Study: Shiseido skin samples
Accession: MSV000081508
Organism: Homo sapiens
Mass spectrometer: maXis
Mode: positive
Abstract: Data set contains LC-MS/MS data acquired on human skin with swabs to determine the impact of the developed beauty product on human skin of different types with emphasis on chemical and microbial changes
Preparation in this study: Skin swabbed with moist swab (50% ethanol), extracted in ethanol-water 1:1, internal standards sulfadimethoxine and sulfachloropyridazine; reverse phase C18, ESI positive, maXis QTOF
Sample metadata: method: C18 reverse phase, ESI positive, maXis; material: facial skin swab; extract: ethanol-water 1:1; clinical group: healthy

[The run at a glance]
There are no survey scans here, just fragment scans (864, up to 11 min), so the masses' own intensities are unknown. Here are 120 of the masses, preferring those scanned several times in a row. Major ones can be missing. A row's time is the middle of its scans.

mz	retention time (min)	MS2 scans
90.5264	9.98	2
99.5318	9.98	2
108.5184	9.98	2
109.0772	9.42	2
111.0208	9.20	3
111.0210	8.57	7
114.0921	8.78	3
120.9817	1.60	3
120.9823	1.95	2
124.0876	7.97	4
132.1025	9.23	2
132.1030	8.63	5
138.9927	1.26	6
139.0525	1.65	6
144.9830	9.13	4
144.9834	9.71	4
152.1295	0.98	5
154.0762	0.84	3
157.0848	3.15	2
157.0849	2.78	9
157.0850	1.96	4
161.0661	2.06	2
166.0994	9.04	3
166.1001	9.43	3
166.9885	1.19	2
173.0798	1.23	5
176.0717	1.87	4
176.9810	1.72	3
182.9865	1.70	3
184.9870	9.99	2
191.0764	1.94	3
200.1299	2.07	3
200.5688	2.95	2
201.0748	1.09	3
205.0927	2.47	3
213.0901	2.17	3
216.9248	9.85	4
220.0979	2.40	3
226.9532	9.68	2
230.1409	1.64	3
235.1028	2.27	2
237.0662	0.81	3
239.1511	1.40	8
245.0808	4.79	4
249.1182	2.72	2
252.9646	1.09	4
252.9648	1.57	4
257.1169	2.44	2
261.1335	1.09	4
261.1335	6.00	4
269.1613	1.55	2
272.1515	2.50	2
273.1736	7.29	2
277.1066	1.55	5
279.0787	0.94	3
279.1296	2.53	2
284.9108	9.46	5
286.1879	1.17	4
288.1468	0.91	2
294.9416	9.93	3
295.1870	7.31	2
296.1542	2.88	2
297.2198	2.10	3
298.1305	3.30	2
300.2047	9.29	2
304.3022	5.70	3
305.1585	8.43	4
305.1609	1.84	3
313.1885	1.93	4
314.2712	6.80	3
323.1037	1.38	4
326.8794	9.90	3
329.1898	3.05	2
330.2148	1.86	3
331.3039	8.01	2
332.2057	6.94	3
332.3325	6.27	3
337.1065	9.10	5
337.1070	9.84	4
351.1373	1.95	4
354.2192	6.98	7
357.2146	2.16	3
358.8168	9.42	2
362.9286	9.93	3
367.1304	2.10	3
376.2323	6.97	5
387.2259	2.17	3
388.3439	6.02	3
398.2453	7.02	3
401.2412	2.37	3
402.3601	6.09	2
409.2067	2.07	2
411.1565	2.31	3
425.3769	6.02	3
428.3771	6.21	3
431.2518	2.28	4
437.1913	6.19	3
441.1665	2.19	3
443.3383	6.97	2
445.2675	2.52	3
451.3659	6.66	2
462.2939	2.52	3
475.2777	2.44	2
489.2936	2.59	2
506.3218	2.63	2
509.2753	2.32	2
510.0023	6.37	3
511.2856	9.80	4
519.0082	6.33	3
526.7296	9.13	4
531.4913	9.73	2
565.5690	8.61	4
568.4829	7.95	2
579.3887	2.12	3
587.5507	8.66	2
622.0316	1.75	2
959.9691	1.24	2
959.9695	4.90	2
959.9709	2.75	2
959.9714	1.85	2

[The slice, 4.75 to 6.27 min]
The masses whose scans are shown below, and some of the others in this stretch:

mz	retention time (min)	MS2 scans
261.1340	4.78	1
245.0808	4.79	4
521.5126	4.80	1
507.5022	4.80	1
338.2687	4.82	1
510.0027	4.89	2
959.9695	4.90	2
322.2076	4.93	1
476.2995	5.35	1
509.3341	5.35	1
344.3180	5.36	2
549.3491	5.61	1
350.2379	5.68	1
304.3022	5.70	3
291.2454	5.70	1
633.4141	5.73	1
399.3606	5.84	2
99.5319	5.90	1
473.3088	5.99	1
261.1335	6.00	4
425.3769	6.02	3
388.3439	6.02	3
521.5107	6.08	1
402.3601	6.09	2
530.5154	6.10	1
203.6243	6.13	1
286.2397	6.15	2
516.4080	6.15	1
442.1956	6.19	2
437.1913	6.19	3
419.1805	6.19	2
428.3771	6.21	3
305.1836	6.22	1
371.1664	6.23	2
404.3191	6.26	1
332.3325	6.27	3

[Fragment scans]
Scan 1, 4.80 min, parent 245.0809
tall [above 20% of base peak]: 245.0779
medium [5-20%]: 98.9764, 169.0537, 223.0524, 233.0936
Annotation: The ion is C12H14NaO4+. This ion alone may not settle the call.

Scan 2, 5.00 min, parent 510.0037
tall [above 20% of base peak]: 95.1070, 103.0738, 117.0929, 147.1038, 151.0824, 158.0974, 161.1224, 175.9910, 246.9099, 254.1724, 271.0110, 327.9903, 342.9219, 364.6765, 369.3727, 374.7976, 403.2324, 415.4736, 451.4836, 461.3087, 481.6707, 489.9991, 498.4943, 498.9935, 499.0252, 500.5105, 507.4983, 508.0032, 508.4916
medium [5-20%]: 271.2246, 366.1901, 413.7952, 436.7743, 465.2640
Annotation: Precursor loses HF to 489.9991. Low-mass fragments fit 117.0929 C6H13O2+.

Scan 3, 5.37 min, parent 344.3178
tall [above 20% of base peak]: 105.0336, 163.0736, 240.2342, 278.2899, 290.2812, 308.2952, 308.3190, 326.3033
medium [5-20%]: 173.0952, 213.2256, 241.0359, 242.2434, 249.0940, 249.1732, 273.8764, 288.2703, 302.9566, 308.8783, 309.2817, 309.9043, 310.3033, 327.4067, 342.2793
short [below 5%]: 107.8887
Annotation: A weak lead: Cer 20:0;O2, C20H41NO3, [M+H]+.

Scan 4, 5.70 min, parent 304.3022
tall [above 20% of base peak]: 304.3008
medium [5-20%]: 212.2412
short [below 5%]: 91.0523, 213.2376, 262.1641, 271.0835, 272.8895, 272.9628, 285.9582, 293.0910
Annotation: Tentative composition C21H38N+.

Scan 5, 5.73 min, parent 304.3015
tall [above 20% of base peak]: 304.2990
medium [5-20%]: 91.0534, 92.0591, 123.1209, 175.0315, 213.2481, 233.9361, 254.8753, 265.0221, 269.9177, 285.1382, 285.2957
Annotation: Tentative composition C21H38N+. This scan alone may not settle the call.

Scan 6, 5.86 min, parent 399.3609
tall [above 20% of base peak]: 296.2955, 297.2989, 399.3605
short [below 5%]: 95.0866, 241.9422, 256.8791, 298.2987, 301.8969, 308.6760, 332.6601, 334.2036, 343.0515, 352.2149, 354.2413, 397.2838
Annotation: [M+H]+ of C23H46N2O3; probably pendecamaine, CCCCCCCCCCCCCCCC(=O)NCCC[N+](C)(C)CC(=O)[O-] or a near isomer. This scan alone may not settle the call. Confidence 0.76.
Fragment ions:
m/z 399.3605 C23H47N2O3+ (precursor)
m/z 296.2955 C19H38NO+ (C4H9NO2 lost)

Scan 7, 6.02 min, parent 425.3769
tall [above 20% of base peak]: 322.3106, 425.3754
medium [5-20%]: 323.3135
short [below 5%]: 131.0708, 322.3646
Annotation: Tentatively CCCCCCCCC=CCCCCCCCC(=O)NCCC[N+](C)(C)CC(=O)[O-] or a related isomer (C25H48N2O3, [M+H]+). Confidence 0.68.
Fragment ions:
m/z 425.3754 C25H49N2O3+ (precursor)
m/z 322.3106 C21H40NO+ (C4H9NO2 lost)

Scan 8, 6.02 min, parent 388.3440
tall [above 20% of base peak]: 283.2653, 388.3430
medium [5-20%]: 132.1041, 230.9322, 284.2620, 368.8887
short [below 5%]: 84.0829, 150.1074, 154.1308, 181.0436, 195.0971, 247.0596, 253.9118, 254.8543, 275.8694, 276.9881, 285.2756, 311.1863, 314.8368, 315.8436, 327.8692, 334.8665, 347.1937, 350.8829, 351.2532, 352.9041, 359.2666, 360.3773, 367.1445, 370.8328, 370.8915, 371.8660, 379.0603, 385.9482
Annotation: Tentative composition C22H46NO4+. This scan alone may not settle the call.

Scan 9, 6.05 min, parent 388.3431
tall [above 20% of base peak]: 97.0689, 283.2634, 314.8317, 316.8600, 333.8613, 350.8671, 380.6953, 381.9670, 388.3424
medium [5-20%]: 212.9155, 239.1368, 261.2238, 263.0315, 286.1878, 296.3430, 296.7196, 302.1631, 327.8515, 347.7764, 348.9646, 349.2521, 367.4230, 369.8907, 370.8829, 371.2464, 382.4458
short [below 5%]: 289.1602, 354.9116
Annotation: Tentative composition C22H46NO4+. Some main peaks are unassigned, so the spectrum may be mixed.

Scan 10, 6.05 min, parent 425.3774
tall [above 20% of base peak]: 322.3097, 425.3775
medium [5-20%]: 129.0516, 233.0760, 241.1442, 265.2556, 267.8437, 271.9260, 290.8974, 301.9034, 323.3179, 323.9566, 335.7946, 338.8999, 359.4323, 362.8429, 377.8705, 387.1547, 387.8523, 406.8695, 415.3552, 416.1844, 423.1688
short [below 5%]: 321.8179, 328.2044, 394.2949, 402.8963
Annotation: Tentatively CCCCCCCCC=CCCCCCCCC(=O)NCCC[N+](C)(C)CC(=O)[O-] or a related isomer (C25H48N2O3, [M+H]+). This scan alone may not settle the call. Confidence 0.63.
Fragment ions:
m/z 425.3775 C25H49N2O3+ (precursor)
m/z 322.3097 C21H40NO+ (C4H9NO2 lost)
m/z 265.2556 C18H33O+ (C7H16N2O2 lost)

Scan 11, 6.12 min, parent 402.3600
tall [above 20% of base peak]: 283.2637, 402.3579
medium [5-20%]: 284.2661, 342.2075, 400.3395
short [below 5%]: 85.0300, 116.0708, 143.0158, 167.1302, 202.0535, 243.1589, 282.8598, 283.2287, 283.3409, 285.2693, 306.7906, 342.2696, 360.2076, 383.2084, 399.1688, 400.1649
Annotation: Tentatively 2-hexadecanoyloxyethyl-bis(2-hydroxyethyl)-methylazanium, CCCCCCCCCCCCCCCC(=O)OCC[N+](C)(CCO)CCO or a related isomer (C23H48NO4, [M]+). This scan alone may not settle the call. Confidence 0.64.
Fragment ions:
m/z 402.3579 C23H48NO4+ (precursor)
m/z 283.2637 C18H35O2+ (C5H13NO2 lost)
m/z 85.0300 C4H5O2+

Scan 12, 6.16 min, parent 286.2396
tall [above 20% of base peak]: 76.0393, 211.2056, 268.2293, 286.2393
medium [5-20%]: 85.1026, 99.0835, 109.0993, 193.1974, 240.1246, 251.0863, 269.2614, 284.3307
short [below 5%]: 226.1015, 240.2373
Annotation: [M+H]+ of C16H31NO3; probably Gly-C14:0, CCCCCCCCCCCCCC(=O)NCC(=O)O or a near isomer. Confidence 0.83. Class: Carboxylic acids and derivatives.
Fragment ions:
m/z 286.2393 C16H32NO3+ (precursor)
m/z 268.2293 C16H30NO2+ (H2O lost)
m/z 211.2056 C14H27O+ (C2H5NO2 lost)
m/z 193.1974 C14H25+ (C2H7NO3 lost)
m/z 85.1026 C6H13+
m/z 76.0393 C2H6NO2+

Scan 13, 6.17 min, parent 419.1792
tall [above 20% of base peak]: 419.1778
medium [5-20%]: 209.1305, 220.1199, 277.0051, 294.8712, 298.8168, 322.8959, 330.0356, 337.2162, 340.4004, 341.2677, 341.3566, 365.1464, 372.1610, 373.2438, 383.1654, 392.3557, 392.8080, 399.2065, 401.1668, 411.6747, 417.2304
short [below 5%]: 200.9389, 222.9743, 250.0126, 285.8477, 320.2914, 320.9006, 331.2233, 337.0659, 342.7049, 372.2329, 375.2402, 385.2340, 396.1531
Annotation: Precursor loses H2O to 401.1668, 3 H2O to 365.1464.

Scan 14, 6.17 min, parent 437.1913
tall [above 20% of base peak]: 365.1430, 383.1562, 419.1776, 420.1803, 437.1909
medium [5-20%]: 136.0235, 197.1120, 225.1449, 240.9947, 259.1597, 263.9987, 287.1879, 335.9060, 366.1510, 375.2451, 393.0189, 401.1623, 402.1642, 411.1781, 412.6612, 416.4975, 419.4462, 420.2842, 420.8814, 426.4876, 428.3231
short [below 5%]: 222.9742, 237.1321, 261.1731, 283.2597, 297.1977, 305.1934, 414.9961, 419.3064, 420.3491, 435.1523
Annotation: Precursor loses H2O to 419.1776, 3 H2O to 383.1562.

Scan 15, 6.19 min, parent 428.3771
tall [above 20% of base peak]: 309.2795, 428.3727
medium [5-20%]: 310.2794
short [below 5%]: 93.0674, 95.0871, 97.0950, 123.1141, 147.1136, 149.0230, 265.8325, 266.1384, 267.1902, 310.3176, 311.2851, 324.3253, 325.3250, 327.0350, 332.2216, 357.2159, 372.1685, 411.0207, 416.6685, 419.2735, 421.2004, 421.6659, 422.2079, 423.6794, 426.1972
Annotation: The ion is C25H50NO4+. This scan alone may not settle the call. Confidence 0.95.
Fragment ions:
m/z 428.3727 C25H50NO4+ (precursor)
m/z 309.2795 C20H37O2+ (C5H13NO2 lost)

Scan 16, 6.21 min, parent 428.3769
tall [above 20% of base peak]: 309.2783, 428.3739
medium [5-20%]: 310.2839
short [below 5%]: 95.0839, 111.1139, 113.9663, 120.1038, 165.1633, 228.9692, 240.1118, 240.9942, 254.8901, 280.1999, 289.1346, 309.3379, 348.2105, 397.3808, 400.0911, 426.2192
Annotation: The ion is C25H50NO4+. Confidence 0.99.
Fragment ions:
m/z 428.3739 C25H50NO4+ (precursor)
m/z 309.2783 C20H37O2+ (C5H13NO2 lost)
m/z 120.1038 C5H14NO2+
Ranked candidates for C25H50NO4 [M]+:
CCCCCCCCC=CCCCCCCCC(=O)OCC[N+](C)(CCO)CCO, p=0.24
CCCCCCCCCCCCCCCC(CC(=O)OCC[N+](C)(C)C)OC(C)=O (in silico), p=0.05
none of these, p=0.71

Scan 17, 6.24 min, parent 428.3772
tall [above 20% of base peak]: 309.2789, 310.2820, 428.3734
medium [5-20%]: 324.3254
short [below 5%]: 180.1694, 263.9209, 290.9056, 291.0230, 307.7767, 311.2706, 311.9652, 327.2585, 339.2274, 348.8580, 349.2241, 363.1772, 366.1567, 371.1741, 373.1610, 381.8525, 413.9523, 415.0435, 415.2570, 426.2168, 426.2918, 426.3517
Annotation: Tentative composition C25H50NO4+. Confidence 0.59.
Fragment ions:
m/z 428.3734 C25H50NO4+ (precursor)
m/z 324.3254 C21H42NO+ (C4H8O3 lost)
m/z 309.2789 C20H37O2+ (C5H13NO2 lost)

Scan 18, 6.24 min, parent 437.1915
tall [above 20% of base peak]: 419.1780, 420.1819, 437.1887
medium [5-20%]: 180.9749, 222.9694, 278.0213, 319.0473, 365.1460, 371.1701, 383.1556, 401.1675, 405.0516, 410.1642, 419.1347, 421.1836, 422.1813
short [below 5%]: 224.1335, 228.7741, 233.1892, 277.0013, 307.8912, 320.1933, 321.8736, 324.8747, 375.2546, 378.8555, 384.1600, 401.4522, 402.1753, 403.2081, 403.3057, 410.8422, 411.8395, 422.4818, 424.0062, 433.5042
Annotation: Precursor loses H2O to 419.1780, 2 H2O to 401.1675.

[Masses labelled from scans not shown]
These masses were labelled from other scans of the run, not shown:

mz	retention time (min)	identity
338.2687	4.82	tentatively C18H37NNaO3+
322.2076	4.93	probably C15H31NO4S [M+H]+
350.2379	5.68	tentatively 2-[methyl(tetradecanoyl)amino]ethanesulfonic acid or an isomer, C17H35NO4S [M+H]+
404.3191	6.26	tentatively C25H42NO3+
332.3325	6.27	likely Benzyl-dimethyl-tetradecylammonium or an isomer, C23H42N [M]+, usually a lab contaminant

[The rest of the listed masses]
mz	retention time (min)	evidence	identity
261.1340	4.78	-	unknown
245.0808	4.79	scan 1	probably C12H14NaO4+
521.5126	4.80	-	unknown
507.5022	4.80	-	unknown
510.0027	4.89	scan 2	unknown
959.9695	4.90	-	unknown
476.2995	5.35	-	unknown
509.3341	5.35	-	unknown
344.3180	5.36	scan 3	tentatively Cer 20:0;O2, C20H41NO3 [M+H]+
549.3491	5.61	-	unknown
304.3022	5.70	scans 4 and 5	tentatively C21H38N+
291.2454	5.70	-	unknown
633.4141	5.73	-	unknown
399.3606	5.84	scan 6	likely pendecamaine or an isomer, C23H46N2O3 [M+H]+, usually a lab contaminant
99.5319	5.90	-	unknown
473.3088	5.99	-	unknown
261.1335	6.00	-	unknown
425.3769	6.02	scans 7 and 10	tentatively CCCCCCCCC=CCCCCCCCC(=O)NCCC[N+](C)(C)CC(=O)[O-] or an isomer, C25H48N2O3 [M+H]+, usually a lab contaminant
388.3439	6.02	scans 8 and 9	tentatively C22H46NO4+
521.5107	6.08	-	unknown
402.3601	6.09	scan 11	tentatively 2-hexadecanoyloxyethyl-bis(2-hydroxyethyl)-methylazanium or an isomer, C23H48NO4 [M]+, usually a lab contaminant
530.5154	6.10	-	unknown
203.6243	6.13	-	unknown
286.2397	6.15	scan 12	likely Gly-C14:0 or an isomer, C16H31NO3 [M+H]+
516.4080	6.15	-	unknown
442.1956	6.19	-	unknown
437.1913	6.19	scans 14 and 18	unknown
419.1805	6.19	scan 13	unknown
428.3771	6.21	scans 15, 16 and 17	probably C25H50NO4+
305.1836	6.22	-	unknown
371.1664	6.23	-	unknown